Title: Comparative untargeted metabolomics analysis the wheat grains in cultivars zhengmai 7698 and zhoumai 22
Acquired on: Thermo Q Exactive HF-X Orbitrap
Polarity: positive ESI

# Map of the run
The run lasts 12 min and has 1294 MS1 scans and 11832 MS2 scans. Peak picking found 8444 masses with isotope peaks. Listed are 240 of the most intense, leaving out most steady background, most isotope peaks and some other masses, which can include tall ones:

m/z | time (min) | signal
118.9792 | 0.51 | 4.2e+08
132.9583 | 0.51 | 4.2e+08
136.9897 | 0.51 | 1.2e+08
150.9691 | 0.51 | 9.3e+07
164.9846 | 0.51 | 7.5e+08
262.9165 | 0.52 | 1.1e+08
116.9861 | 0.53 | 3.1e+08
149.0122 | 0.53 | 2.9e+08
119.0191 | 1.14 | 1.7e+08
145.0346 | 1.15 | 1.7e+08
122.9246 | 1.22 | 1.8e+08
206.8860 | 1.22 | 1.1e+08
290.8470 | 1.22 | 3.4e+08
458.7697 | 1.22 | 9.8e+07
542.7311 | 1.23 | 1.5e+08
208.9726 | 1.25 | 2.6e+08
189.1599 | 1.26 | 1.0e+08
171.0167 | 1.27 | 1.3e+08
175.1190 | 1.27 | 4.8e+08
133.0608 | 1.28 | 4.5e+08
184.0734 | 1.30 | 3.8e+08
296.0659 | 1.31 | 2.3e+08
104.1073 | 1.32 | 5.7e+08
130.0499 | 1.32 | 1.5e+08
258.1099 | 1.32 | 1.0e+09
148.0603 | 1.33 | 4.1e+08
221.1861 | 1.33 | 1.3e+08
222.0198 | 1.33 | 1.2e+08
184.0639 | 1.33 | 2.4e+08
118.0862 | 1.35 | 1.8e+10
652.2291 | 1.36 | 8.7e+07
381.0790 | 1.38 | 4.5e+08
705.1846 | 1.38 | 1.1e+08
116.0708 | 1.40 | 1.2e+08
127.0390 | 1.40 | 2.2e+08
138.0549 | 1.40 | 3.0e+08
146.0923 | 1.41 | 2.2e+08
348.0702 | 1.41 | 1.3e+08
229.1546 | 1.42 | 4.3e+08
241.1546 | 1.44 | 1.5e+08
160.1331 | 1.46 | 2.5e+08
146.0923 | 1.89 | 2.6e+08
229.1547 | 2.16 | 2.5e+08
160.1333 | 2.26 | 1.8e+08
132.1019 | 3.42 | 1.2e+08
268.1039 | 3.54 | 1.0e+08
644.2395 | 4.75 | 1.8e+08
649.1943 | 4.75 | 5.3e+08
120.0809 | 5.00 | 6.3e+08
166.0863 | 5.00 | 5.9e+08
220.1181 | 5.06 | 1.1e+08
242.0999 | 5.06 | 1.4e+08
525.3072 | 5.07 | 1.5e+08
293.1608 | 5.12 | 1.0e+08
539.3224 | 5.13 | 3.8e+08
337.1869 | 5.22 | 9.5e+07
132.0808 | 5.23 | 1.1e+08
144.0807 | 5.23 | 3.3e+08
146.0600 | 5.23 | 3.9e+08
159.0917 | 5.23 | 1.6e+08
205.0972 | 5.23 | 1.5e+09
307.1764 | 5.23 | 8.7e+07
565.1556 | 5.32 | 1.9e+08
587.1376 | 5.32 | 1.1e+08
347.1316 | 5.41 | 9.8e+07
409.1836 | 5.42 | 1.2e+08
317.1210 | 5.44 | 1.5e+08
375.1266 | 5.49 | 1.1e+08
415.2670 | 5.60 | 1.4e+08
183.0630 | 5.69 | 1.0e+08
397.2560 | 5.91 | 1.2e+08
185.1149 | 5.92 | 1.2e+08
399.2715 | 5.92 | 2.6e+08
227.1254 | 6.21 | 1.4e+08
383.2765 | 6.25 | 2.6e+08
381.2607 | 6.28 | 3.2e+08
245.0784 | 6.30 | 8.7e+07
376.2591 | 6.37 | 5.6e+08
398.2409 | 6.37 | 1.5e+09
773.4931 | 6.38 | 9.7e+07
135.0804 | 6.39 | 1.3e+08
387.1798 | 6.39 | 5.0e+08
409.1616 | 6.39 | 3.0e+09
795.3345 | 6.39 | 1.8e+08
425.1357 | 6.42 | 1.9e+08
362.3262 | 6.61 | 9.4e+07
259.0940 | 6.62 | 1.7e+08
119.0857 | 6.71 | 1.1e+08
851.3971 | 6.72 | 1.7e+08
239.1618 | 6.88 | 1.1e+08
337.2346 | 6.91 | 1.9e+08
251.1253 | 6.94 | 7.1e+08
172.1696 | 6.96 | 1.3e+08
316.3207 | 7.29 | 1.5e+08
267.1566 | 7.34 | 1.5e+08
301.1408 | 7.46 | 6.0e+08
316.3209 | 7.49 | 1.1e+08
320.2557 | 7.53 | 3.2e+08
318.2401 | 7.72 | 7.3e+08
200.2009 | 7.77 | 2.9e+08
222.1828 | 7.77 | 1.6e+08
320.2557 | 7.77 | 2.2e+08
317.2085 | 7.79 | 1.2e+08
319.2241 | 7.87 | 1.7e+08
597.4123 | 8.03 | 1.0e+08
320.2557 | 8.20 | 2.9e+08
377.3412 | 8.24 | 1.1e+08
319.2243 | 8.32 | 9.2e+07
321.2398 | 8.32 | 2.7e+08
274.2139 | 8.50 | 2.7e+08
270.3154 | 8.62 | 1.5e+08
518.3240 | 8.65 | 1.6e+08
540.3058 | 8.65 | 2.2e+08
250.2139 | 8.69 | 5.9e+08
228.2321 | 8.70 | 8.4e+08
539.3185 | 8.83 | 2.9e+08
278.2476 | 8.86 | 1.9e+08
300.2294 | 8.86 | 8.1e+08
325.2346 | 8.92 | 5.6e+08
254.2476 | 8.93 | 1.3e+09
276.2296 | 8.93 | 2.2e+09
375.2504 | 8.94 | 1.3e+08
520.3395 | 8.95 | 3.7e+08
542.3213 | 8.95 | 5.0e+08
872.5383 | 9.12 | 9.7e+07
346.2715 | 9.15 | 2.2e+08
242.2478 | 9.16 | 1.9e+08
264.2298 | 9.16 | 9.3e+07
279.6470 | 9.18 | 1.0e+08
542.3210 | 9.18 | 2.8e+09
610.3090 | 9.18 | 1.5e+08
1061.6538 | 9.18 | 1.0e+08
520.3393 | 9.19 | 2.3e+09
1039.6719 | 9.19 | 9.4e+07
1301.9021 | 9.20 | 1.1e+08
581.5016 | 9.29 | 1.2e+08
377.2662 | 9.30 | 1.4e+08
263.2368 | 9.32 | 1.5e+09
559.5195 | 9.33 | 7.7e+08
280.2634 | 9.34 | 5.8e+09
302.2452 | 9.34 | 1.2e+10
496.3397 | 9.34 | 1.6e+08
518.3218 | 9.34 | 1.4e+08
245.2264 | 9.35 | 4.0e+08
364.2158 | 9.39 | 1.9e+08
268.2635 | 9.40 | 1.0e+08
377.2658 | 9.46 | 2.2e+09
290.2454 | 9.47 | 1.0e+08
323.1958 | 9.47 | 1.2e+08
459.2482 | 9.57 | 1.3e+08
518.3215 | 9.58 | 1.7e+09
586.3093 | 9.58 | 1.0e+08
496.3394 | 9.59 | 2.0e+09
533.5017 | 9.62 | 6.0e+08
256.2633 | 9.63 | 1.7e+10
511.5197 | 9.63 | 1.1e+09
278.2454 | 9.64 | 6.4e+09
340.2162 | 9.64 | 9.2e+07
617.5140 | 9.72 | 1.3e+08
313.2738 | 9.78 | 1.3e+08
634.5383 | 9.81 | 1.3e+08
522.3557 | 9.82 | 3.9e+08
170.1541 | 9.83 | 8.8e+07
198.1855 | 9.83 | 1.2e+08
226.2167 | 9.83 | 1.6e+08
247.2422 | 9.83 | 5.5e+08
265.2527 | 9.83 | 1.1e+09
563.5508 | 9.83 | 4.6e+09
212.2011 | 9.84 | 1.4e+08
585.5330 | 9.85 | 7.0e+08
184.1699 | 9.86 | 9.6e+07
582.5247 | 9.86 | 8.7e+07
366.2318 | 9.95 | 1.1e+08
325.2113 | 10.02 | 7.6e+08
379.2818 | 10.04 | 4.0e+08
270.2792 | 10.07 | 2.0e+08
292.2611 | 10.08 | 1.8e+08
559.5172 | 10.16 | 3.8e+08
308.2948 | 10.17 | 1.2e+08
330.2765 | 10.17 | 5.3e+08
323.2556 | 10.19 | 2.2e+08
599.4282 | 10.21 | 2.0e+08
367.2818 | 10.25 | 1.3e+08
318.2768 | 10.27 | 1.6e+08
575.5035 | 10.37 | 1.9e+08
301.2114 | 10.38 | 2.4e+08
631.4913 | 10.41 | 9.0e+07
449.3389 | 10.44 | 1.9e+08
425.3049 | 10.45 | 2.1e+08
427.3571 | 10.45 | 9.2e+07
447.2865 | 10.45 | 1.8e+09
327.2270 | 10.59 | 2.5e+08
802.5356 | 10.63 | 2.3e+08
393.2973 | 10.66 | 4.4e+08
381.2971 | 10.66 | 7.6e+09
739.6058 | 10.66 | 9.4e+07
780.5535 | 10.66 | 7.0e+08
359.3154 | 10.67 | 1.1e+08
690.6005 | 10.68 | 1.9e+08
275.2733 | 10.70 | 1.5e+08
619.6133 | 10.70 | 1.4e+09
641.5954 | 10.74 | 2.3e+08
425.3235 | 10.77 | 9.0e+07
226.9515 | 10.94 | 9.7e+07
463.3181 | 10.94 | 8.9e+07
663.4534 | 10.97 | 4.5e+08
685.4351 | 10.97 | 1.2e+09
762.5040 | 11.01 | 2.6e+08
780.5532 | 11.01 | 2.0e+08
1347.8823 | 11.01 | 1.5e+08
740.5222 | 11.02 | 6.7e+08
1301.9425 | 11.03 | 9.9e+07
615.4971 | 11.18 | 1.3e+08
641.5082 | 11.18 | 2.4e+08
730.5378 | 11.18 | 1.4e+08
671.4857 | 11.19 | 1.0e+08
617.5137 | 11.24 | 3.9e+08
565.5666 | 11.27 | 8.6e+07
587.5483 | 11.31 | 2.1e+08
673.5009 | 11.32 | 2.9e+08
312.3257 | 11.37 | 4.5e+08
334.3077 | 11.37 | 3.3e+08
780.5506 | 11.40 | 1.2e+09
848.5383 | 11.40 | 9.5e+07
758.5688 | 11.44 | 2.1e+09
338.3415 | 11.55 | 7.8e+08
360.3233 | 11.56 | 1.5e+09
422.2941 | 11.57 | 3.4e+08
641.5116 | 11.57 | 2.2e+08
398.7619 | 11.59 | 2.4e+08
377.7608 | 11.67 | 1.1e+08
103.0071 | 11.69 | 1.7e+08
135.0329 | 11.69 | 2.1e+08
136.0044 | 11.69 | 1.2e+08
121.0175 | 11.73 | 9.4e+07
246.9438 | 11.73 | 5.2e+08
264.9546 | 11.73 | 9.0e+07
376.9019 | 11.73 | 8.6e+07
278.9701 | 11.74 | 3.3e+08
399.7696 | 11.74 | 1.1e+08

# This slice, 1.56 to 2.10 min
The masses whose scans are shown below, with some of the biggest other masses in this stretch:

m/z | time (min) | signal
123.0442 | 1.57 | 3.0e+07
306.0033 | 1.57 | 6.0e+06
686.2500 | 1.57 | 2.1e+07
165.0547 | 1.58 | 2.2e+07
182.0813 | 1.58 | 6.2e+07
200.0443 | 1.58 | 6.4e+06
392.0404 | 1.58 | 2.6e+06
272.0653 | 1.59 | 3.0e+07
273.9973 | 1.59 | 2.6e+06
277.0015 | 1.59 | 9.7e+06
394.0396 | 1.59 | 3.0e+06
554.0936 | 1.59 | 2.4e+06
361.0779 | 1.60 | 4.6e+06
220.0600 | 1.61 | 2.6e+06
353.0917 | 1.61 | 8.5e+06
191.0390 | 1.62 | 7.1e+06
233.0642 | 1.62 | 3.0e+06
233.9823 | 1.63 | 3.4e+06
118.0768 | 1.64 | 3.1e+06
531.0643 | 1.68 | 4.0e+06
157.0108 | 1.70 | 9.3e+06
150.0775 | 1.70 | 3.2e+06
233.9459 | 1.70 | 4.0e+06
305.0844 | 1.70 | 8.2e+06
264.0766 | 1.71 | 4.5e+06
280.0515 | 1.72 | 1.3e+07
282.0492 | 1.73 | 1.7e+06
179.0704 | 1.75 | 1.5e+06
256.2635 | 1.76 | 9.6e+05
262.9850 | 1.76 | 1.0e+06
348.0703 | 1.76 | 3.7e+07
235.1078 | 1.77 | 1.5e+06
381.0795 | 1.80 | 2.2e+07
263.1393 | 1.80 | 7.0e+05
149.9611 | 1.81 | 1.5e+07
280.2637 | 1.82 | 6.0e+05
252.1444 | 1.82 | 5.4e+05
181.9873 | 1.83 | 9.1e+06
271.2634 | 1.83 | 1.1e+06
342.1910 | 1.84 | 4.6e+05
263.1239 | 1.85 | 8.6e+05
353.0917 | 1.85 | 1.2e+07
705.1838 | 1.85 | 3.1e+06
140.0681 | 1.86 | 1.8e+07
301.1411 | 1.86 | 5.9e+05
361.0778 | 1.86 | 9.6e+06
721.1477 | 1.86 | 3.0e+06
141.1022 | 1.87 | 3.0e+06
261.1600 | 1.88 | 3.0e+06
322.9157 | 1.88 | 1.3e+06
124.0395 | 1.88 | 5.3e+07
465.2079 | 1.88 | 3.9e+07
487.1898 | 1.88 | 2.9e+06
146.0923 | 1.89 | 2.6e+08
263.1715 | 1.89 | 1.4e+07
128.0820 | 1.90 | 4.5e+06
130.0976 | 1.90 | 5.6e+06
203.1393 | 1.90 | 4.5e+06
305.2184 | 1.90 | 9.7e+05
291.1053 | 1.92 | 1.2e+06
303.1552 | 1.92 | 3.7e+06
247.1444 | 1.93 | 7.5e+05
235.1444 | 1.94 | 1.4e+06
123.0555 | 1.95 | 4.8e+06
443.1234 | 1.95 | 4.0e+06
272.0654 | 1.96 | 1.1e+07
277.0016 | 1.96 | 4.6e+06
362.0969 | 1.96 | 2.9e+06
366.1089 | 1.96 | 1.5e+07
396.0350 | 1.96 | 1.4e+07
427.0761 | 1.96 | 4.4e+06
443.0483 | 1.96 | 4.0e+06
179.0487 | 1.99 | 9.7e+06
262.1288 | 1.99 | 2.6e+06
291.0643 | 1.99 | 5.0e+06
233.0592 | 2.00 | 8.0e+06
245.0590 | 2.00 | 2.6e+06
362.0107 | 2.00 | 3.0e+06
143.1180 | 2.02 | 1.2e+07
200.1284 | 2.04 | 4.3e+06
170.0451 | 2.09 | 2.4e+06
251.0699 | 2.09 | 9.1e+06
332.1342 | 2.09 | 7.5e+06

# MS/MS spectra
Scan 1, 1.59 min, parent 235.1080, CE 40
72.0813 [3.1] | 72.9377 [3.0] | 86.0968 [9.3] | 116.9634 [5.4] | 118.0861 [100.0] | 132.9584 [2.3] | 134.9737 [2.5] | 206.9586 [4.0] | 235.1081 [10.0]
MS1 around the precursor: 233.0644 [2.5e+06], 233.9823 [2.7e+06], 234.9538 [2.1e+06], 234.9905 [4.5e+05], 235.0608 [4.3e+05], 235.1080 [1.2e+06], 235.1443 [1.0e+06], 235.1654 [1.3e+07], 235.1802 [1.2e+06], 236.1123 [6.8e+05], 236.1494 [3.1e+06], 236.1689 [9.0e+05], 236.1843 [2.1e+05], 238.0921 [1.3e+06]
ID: By mass alone: 86.0968 C5H12N+. No formula scored well. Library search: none. The spectrum may be mixed.

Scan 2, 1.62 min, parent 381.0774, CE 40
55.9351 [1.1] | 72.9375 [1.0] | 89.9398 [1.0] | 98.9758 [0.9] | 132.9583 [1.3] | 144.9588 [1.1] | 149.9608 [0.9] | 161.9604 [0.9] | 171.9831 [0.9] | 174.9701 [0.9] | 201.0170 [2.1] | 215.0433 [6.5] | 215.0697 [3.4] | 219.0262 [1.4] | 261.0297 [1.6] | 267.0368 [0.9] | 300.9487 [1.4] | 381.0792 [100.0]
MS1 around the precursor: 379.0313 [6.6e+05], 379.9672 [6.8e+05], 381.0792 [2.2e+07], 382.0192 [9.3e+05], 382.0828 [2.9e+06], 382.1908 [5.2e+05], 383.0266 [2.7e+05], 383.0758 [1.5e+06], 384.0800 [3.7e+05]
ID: Mass differences fit C6H10O5 to 219.0262. Best ion formula, uncertain: C15H18NaO10+. This scan alone may not settle the call.

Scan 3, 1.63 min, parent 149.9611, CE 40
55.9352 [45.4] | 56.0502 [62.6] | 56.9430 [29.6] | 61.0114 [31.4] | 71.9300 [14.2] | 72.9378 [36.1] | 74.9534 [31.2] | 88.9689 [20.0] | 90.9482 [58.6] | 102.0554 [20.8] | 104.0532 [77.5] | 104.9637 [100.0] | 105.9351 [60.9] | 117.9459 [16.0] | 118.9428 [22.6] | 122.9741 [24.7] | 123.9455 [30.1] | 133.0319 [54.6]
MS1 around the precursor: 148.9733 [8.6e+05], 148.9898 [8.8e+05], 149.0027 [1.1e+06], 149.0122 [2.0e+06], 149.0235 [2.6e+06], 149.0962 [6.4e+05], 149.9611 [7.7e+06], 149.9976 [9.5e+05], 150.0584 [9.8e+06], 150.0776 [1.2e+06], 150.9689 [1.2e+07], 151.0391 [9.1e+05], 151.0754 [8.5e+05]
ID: Likely inorganic or metal-containing ion. The spectrum may be mixed.

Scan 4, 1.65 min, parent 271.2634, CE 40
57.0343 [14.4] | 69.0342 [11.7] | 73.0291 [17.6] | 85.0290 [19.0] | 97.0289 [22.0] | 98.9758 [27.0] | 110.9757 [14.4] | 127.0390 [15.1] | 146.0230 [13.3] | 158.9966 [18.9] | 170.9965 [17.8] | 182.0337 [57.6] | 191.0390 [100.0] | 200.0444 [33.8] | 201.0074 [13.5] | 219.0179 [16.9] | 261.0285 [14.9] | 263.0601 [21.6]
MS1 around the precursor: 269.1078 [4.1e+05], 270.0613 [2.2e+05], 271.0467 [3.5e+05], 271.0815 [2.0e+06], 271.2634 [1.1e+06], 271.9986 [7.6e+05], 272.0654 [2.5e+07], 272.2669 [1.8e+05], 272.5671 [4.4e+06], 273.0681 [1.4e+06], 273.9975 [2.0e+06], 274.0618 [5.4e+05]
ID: Best ion formula, uncertain: C17H35O2+. The call may need more than this one scan. Some main peaks are unassigned, so the spectrum may be mixed. The spectrum may be mixed.

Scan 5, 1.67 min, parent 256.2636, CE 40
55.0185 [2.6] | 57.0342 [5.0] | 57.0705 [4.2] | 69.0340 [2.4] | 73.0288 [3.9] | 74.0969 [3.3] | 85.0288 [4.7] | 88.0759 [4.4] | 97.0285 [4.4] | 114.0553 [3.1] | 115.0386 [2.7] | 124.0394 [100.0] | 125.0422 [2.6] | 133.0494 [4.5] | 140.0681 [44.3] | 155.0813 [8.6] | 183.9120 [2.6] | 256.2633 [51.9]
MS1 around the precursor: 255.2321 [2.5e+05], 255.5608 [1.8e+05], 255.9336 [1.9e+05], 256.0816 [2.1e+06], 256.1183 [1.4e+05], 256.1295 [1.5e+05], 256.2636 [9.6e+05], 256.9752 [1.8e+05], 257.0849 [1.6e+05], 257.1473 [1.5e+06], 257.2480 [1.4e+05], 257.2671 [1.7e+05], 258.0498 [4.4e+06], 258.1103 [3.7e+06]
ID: Best ion formula, uncertain: C16H34NO+. The call may need more than this one scan. Some main peaks are unassigned, so the spectrum may be mixed. The spectrum may be mixed.

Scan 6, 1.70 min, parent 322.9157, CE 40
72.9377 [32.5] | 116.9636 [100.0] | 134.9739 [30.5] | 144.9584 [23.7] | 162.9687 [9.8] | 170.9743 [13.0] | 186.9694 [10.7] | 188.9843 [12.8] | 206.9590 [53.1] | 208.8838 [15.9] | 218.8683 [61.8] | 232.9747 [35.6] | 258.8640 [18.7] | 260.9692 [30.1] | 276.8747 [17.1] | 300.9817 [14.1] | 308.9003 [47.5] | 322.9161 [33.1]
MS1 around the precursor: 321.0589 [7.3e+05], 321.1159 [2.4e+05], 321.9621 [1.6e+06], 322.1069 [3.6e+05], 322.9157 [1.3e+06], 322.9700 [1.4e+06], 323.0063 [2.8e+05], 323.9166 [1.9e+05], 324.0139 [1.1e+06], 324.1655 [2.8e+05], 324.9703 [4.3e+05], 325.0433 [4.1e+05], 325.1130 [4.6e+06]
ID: Likely inorganic or metal-containing ion. The spectrum may be mixed.

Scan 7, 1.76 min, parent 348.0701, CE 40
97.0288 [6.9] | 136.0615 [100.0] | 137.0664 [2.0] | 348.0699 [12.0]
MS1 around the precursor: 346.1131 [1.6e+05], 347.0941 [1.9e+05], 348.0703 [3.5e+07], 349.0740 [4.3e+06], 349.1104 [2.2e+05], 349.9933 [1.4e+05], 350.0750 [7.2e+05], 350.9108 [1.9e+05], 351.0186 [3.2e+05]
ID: [M+H]+ of C10H14N5O7P, probably adenosine 5'-monophosphate, Nc1ncnc2c1ncn2C1OC(COP(=O)(O)O)C(O)C1O. Likely class: Purine nucleotides.
Candidates for C10H14N5O7P [M+H]+, with the chance of each:
adenosine 5'-monophosphate, Nc1ncnc2c1ncn2C1OC(COP(=O)(O)O)C(O)C1O: 0.79
2'-Adenylic acid, Nc1ncnc2c1ncn2C1OC(CO)C(O)C1OP(=O)(O)O: 0.05
3'-AMP, Nc1ncnc2c1ncn2C1OC(CO)C(OP(=O)(O)O)C1O: 0.04
7-(5-O-phosphono-ribofuranosyl)-7H-purin-2-amine, N=c1nc2ncn(C3OC(COP(=O)(O)O)C(O)C3O)c2c[nH]1: 0.03
not listed: 0.09

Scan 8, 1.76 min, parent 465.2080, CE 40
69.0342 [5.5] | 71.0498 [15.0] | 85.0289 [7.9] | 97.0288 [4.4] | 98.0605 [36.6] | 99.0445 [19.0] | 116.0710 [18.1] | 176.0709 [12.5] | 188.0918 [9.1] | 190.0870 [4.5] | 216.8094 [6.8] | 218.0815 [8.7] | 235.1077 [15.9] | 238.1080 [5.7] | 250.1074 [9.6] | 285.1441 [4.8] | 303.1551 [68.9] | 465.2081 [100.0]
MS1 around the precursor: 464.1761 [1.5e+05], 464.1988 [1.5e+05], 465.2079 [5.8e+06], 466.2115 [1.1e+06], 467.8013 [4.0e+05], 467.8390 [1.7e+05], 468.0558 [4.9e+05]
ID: Mass differences fit C6H10O5 to 303.1551. [M+H]+ of C19H32N2O11; a weak lead is COC1=C(NC(CCC(N)=O)COC2OC(CO)C(O)C(O)C2O)CC(O)(CO)CC1=O or something close to it.
Candidates for C19H32N2O11 [M+H]+, with the chance of each:
COC1=C(NC(CCC(N)=O)COC2OC(CO)C(O)C(O)C2O)CC(O)(CO)CC1=O: 0.26
COC1=C(NC(CCC(N)=O)COC2C(CO)OC(O)C(O)C2O)CC(O)(CO)CC1=O: 0.13
not listed: 0.61

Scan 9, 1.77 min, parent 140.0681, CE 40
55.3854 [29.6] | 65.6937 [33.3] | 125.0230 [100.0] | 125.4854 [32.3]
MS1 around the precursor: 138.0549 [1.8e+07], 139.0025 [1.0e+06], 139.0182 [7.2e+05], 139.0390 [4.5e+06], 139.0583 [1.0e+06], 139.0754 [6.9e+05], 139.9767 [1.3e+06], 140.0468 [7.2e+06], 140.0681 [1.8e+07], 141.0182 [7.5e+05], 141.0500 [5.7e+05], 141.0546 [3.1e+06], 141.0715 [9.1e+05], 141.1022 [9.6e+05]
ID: Best ion formula, uncertain: C5H11NNaO2+. May be an in-source fragment. Some main peaks are unassigned, so the spectrum may be mixed.

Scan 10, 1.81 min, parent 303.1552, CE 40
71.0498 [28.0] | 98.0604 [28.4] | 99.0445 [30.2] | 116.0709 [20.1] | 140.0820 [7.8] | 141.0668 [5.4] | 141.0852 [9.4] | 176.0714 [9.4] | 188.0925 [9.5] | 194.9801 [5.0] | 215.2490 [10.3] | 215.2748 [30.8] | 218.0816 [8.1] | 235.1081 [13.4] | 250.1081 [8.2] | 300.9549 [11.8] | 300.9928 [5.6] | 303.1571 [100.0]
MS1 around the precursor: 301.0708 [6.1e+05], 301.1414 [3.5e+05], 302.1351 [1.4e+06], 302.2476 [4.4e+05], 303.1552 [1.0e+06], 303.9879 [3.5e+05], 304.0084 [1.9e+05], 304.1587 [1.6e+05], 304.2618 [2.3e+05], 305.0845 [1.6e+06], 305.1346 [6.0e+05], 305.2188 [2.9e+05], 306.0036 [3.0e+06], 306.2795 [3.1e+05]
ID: The ion is C13H23N2O6+. Likely class: Carboxylic acids and derivatives. This scan alone may not settle the call.

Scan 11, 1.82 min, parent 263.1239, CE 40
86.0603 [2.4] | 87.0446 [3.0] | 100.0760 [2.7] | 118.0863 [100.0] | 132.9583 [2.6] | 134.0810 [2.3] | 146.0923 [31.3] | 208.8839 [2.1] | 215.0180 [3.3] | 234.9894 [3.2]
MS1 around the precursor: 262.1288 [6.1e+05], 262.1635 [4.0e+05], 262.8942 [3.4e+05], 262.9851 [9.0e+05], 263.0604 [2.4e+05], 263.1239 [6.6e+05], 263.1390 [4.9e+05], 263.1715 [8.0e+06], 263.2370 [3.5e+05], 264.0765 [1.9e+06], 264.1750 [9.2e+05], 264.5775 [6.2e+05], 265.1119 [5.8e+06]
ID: By mass alone: 146.0923 C5H12N3O2+, 118.0863 C5H12NO2+. No formula scored well. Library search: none. The spectrum may be mixed.

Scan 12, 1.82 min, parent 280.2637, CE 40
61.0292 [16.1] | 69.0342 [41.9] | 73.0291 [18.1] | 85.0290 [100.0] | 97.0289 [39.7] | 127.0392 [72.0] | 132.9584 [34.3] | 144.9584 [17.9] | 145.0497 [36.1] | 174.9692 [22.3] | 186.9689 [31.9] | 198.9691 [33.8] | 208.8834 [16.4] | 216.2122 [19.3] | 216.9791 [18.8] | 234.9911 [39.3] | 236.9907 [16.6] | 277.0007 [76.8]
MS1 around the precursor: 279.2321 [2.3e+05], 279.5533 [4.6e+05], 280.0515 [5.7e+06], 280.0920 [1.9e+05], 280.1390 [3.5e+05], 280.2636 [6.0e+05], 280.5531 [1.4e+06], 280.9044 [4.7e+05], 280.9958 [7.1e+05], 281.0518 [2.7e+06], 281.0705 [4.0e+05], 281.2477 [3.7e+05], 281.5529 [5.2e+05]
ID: By mass alone: 73.0291 C3H5O2+, 69.0342 C4H5O+, 61.0292 C2H5O2+. No formula scored well. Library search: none. The spectrum may be mixed.

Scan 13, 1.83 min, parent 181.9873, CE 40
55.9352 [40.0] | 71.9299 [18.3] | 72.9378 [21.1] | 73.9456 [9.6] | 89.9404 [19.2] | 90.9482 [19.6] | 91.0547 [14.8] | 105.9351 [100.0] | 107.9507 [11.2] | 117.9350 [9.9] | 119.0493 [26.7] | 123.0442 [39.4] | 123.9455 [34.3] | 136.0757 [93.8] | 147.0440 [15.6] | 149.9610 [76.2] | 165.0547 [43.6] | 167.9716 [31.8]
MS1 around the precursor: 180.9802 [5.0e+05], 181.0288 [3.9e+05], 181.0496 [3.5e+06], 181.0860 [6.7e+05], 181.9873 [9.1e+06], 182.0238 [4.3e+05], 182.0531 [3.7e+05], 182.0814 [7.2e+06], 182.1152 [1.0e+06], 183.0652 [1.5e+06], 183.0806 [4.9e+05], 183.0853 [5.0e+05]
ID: Likely inorganic or metal-containing ion. The spectrum may be mixed.

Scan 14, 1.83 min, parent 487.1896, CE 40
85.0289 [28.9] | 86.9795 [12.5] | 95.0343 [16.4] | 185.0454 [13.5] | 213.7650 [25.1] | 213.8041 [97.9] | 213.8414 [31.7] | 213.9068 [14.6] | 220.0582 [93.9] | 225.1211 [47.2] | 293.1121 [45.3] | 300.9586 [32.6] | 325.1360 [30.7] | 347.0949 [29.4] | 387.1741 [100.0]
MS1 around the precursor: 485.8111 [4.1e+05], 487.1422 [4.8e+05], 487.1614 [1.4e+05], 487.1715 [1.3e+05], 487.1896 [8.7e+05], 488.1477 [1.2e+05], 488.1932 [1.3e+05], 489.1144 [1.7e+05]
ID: Comes out with scan 8, and together they fit one molecule, C19H32N2O11, as [M+H]+ there and [M+Na]+ here. [M+Na]+ of C19H32N2O11; a weak lead is COC1=C(NC(CCC(N)=O)COC2OC(CO)C(O)C(O)C2O)CC(O)(CO)CC1=O or something close to it. Another ion of the same compound would help confirm this.

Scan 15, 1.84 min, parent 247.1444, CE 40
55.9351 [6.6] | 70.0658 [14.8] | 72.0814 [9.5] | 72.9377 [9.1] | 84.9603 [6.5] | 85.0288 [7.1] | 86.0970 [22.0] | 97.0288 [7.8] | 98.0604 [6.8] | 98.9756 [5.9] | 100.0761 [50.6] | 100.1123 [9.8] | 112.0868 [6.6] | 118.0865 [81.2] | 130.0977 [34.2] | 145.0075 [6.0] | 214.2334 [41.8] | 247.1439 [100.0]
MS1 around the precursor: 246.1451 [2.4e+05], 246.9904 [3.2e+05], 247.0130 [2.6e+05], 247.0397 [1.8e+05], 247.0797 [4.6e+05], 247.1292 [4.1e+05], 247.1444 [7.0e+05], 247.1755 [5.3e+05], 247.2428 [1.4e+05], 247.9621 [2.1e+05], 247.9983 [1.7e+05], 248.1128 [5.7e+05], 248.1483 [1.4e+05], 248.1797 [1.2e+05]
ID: Peaks explained: 118.0865 C5H12NO2+, 100.0761 C5H10NO+, 86.0970 C5H12N+. Best ion formula, uncertain: C14H19N2O2+. The spectrum may be mixed.

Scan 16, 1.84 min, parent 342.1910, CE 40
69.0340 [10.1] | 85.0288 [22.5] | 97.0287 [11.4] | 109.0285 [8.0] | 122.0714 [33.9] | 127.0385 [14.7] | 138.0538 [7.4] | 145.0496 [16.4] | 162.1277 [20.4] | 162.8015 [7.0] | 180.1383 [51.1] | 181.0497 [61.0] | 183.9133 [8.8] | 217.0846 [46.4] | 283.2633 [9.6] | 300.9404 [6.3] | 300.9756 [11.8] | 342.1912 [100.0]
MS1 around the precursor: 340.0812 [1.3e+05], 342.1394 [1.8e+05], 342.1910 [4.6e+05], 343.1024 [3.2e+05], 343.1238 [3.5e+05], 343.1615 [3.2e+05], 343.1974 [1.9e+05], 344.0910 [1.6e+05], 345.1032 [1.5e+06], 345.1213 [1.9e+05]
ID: Mass differences fit C6H10O5 to 180.1383, C6H12O6 to 162.1277. Ion C17H28NO6+, likely [M+H]+ of C17H27NO6; structure open. This scan alone may not settle the call.

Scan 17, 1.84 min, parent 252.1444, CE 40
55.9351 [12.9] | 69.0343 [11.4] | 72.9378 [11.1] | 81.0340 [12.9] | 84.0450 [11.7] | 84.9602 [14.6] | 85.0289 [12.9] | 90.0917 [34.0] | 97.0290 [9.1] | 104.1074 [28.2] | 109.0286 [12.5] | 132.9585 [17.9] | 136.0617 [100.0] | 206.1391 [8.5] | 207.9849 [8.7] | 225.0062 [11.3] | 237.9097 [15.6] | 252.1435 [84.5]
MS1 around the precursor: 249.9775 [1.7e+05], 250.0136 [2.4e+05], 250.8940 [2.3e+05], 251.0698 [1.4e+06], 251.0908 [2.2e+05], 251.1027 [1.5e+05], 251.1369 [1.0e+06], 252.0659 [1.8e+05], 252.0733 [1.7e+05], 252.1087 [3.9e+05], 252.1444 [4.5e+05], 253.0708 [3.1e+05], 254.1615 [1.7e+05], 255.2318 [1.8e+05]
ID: Mass differences fit C6H10O5 to 90.0917. Best ion formula, uncertain: C10H22NO6+. The spectrum may be mixed.

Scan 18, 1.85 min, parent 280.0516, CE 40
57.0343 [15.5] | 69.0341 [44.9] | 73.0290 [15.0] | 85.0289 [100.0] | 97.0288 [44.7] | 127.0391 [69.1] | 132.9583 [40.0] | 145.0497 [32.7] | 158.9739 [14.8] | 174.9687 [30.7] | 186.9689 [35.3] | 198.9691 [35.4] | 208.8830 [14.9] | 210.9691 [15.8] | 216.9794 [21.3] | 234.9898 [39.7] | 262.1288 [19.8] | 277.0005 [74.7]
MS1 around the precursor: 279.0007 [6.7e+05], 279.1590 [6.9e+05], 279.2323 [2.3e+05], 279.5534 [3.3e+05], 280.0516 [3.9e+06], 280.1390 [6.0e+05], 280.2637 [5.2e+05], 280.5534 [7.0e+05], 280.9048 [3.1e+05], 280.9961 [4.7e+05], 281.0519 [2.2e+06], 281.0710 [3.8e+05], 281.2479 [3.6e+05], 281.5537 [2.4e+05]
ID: By mass alone: 73.0290 C3H5O2+, 69.0341 C4H5O+, 57.0343 C3H5O+. No formula scored well. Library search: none.

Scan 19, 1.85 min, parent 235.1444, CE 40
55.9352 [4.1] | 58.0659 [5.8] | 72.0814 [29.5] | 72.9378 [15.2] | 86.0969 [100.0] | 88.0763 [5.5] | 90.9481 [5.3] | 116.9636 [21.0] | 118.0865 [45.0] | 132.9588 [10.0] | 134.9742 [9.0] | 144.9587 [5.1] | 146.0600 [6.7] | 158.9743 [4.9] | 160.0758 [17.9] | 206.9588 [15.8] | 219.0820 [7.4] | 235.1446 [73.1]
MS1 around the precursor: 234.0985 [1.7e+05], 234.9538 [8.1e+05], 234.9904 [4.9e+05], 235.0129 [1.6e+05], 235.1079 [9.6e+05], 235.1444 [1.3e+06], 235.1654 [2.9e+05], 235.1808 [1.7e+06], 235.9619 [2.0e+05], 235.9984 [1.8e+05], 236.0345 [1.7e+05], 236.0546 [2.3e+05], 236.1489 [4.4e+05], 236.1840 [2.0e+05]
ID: By mass alone: 88.0763 C4H10NO+, 86.0969 C5H12N+, 72.0814 C4H10N+, 58.0659 C3H8N+. No formula scored well. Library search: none. The spectrum may be mixed.

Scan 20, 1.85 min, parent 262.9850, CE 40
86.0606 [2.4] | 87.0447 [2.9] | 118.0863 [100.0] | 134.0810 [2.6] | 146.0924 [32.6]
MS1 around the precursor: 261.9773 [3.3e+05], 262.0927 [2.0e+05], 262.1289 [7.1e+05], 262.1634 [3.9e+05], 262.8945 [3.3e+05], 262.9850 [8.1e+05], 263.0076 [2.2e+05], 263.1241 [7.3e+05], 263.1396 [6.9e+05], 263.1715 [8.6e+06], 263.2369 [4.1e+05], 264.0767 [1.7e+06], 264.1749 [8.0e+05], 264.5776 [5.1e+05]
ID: No formula scored well. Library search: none. The spectrum may be mixed.

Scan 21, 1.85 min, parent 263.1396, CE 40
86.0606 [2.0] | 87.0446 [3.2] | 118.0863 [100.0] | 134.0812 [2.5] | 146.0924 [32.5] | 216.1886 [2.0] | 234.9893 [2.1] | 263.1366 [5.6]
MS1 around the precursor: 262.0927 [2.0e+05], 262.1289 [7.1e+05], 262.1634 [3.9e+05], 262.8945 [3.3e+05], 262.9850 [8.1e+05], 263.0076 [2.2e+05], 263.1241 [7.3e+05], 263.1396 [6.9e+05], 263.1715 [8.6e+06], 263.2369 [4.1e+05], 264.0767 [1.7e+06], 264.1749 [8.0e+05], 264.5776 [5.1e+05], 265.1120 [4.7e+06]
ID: By mass alone: 118.0863 C5H12NO2+. No formula scored well. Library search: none. The spectrum may be mixed.

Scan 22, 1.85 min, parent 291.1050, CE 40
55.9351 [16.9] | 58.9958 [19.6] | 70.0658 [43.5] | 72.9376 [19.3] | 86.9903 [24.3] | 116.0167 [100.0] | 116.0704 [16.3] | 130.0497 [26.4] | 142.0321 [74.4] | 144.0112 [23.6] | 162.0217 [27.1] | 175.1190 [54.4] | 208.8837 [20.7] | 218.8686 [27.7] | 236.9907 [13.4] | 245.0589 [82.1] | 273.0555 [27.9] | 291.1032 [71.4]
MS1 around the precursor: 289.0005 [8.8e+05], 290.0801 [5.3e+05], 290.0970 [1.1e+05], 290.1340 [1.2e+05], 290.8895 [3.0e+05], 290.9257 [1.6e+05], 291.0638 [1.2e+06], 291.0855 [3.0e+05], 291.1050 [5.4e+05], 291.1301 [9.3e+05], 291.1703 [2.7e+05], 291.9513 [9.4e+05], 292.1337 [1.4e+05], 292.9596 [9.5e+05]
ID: By mass alone: 130.0497 C5H8NO3+, 116.0704 C5H10NO2+, 70.0658 C4H8N+. No formula scored well. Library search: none. The spectrum may be mixed.

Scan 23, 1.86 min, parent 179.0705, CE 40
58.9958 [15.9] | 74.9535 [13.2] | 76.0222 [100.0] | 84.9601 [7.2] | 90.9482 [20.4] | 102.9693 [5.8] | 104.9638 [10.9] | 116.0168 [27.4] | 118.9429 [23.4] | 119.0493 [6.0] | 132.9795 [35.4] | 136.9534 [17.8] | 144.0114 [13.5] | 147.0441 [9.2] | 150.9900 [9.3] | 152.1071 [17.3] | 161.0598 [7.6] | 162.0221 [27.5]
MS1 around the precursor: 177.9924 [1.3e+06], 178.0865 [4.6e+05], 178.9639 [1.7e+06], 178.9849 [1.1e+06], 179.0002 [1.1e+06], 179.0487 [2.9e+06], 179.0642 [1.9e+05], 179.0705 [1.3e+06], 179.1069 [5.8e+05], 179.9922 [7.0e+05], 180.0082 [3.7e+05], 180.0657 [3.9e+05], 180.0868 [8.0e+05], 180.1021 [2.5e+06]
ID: Best ion formula, uncertain: C10H11O3+. Another ion of the same compound would help confirm this. Some main peaks are unassigned, so the spectrum may be mixed. The spectrum may be mixed.

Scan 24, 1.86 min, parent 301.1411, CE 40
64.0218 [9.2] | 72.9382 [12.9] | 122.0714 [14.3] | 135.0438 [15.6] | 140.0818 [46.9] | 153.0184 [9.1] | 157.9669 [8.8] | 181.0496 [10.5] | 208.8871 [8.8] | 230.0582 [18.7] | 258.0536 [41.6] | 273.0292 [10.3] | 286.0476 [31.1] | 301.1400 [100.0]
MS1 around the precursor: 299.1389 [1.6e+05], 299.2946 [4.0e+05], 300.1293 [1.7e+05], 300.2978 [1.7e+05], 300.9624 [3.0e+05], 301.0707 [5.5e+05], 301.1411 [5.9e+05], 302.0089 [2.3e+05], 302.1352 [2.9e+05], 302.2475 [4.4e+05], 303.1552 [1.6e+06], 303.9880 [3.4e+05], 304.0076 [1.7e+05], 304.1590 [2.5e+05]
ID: Best ion formula, uncertain: C16H22NaO4+. Another ion of the same compound would help confirm this. The spectrum may be mixed.

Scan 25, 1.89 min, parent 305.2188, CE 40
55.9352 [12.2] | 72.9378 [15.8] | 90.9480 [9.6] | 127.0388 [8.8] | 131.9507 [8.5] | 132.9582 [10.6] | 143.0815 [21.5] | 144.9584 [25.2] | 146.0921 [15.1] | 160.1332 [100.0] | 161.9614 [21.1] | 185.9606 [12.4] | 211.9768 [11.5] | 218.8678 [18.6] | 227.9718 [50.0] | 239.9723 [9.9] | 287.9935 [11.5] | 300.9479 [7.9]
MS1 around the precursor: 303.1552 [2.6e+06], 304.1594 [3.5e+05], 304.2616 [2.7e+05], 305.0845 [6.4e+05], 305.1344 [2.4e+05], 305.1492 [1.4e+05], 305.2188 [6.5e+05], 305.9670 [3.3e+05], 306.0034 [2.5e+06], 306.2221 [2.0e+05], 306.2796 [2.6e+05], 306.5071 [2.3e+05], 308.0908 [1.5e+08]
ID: By mass alone: 143.0815 C6H11N2O2+. No formula scored well. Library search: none. The spectrum may be mixed.

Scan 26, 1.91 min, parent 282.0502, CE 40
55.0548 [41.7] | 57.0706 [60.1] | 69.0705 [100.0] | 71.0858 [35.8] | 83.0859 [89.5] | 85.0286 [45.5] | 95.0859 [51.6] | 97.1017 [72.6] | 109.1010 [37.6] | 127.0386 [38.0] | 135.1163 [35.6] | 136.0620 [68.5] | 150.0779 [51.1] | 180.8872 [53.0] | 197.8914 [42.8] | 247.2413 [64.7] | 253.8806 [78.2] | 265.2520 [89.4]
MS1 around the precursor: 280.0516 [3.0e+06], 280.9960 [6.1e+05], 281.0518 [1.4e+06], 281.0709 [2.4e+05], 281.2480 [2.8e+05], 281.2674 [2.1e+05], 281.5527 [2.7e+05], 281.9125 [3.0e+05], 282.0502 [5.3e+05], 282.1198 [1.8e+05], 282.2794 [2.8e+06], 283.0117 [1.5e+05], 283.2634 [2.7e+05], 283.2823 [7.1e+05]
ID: By mass alone: 150.0779 C6H8N5+, 136.0620 C5H6N5+, 85.0286 C4H5O2+, 69.0705 C5H9+, 57.0706 C4H9+. No formula scored well. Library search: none. The spectrum may be mixed.

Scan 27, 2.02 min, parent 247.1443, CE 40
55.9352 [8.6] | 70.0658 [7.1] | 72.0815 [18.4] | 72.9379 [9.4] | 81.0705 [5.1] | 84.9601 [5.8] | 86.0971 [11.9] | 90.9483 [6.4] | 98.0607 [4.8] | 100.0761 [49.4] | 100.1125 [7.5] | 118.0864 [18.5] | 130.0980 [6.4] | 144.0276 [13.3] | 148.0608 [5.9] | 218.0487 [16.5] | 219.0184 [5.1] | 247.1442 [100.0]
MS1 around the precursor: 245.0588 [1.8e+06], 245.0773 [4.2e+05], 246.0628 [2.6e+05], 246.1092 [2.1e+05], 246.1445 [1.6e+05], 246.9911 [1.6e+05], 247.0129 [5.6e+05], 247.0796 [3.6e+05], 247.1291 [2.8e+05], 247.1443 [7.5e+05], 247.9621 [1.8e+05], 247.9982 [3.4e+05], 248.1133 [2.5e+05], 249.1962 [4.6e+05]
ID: By mass alone: 100.1125 C6H14N+, 100.0761 C5H10NO+, 86.0971 C5H12N+, 72.0815 C4H10N+, 70.0658 C4H8N+. Candidate ion formulas, none certain: C14H19N2O2+ 0.39. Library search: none. The spectrum may be mixed.

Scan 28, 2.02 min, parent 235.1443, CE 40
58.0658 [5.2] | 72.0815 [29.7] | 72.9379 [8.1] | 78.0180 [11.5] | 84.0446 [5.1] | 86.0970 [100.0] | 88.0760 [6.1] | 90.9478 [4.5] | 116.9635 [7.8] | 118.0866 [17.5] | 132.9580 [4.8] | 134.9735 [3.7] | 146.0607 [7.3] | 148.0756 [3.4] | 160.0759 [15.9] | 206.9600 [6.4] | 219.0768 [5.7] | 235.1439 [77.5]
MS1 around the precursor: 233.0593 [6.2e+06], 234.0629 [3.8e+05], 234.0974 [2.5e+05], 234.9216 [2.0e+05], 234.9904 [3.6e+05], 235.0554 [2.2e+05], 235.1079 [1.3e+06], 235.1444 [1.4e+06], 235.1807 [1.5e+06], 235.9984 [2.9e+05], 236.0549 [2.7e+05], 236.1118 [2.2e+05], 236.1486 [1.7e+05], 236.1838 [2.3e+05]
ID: [M+H]+ of C13H18N2O2; a weak lead is CC(O)CNCCc1c[nH]c2ccc(O)cc12 or something close to it. The call may need more than this one scan. The spectrum may be mixed.
Candidates for C13H18N2O2 [M+H]+, with the chance of each:
CC(O)CNCCc1c[nH]c2ccc(O)cc12: 0.38
CC(CO)NCCc1c[nH]c2ccc(O)cc12: 0.03
not listed: 0.59

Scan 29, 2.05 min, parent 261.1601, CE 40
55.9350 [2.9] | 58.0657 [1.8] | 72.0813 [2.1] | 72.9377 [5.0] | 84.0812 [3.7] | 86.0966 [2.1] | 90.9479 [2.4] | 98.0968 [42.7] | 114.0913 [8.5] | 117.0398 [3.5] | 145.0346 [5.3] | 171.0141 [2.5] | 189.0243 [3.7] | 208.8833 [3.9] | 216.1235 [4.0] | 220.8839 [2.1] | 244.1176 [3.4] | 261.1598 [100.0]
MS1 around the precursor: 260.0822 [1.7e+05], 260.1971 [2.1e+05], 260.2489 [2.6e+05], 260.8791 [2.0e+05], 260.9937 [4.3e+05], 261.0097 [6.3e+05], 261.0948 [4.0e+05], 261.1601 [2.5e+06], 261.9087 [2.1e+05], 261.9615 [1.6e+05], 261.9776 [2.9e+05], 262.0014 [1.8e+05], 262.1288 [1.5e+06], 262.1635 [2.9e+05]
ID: By mass alone: 98.0968 C6H12N+, 84.0812 C5H10N+. Candidate ion formulas, none certain: C15H21N2O2+ 0.37. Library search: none.

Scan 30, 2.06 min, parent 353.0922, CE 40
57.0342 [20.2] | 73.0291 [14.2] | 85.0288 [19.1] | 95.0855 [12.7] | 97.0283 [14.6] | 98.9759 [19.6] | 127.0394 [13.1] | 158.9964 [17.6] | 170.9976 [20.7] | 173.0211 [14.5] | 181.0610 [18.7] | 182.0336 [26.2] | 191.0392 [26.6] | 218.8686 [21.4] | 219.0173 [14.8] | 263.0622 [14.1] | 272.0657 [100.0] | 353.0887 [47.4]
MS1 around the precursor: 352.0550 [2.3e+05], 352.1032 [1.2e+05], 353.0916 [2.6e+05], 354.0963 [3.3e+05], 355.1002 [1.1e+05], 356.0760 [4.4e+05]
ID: Mass differences fit C6H10O5 to 191.0392. By mass alone: 127.0394 C6H7O3+, 95.0855 C7H11+, 85.0288 C4H5O2+, 73.0291 C3H5O2+, 57.0342 C3H5O+. No formula scored well. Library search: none.

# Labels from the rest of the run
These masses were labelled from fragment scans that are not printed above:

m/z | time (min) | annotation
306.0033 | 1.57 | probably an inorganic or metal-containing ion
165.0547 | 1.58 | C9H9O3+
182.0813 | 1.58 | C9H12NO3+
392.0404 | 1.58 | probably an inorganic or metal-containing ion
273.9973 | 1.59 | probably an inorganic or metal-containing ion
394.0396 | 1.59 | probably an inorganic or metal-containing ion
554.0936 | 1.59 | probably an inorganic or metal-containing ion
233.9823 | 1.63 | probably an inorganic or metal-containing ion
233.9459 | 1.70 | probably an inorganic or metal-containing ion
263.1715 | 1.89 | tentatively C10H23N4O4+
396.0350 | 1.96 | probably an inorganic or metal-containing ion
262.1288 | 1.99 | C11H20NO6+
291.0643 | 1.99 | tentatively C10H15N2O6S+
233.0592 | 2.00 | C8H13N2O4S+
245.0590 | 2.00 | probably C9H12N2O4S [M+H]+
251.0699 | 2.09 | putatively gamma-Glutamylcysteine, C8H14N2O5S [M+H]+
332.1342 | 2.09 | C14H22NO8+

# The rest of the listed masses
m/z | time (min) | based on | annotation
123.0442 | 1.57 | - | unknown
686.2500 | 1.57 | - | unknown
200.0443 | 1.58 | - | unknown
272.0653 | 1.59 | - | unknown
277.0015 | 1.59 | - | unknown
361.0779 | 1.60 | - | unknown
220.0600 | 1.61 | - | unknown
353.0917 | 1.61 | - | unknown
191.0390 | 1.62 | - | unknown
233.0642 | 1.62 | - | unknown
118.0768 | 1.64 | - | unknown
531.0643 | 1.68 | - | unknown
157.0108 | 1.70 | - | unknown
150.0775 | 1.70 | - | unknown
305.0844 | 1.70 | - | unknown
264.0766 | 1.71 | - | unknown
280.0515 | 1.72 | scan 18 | unknown
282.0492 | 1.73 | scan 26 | unknown
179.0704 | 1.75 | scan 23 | tentatively C10H11O3+ (the spectrum may be mixed)
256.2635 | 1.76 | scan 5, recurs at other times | tentatively C16H34NO+ (the spectrum may be mixed) (perhaps background, or a peak's tail)
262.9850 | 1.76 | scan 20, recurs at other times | unknown (perhaps background, or a peak's tail)
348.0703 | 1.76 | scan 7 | likely adenosine 5'-monophosphate, C10H14N5O7P [M+H]+
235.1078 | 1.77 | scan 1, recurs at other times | unknown (perhaps background, or a peak's tail)
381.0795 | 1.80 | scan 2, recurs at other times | tentatively C15H18NaO10+ (perhaps background, or a peak's tail)
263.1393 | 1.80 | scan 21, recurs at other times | unknown (perhaps background, or a peak's tail)
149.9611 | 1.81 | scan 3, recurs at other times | probably an inorganic or metal-containing ion (perhaps background, or a peak's tail)
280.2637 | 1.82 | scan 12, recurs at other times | unknown (perhaps background, or a peak's tail)
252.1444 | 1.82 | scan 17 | tentatively C10H22NO6+ (the spectrum may be mixed)
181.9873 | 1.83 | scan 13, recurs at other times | probably an inorganic or metal-containing ion (perhaps background, or a peak's tail)
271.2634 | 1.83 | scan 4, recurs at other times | tentatively C17H35O2+ (the spectrum may be mixed) (perhaps background, or a peak's tail)
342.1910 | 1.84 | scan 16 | probably C17H27NO6 [M+H]+
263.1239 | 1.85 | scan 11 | unknown
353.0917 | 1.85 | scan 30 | unknown
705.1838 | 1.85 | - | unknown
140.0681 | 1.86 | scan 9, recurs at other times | tentatively C5H11NNaO2+ (the spectrum may be mixed) (perhaps background, or a peak's tail)
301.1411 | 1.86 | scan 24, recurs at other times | tentatively C16H22NaO4+ (the spectrum may be mixed) (perhaps background, or a peak's tail)
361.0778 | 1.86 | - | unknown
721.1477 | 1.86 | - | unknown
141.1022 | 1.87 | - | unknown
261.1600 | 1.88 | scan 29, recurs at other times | unknown (perhaps background, or a peak's tail)
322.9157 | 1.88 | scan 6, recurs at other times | probably an inorganic or metal-containing ion (perhaps background, or a peak's tail)
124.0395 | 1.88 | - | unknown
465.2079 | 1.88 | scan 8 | tentatively COC1=C(NC(CCC(N)=O)COC2OC(CO)C(O)C(O)C2O)CC(O)(CO)CC1=O or an isomer, C19H32N2O11 [M+H]+
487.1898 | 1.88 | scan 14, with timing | probably [M+Na]+ of the molecule that gives 465.2079 (C19H32N2O11)
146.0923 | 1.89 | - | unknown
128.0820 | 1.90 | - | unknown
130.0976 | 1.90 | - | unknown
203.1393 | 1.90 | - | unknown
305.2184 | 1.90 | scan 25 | unknown
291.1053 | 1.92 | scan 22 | unknown
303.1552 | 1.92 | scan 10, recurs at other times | probably C13H23N2O6+ (perhaps background, or a peak's tail)
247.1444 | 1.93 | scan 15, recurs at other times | tentatively C14H19N2O2+ (the spectrum may be mixed) (perhaps background, or a peak's tail)
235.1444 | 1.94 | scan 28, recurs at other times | tentatively CC(O)CNCCc1c[nH]c2ccc(O)cc12 or an isomer, C13H18N2O2 [M+H]+ (the spectrum may be mixed) (perhaps background, or a peak's tail)
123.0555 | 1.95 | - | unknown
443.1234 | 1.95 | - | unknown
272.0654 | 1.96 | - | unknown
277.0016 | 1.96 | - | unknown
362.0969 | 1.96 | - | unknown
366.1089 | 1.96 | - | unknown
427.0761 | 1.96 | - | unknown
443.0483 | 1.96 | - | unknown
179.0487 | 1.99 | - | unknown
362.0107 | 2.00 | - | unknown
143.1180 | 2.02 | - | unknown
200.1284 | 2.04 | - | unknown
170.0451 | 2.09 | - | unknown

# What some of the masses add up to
- At 1.88 min, 2 masses probably come from one molecule, tentatively COC1=C(NC(CCC(N)=O)COC2OC(CO)C(O)C(O)C2O)CC(O)(CO)CC1=O or an isomer (C19H32N2O11): 465.2079 [M+H]+ and 487.1898 [M+Na]+.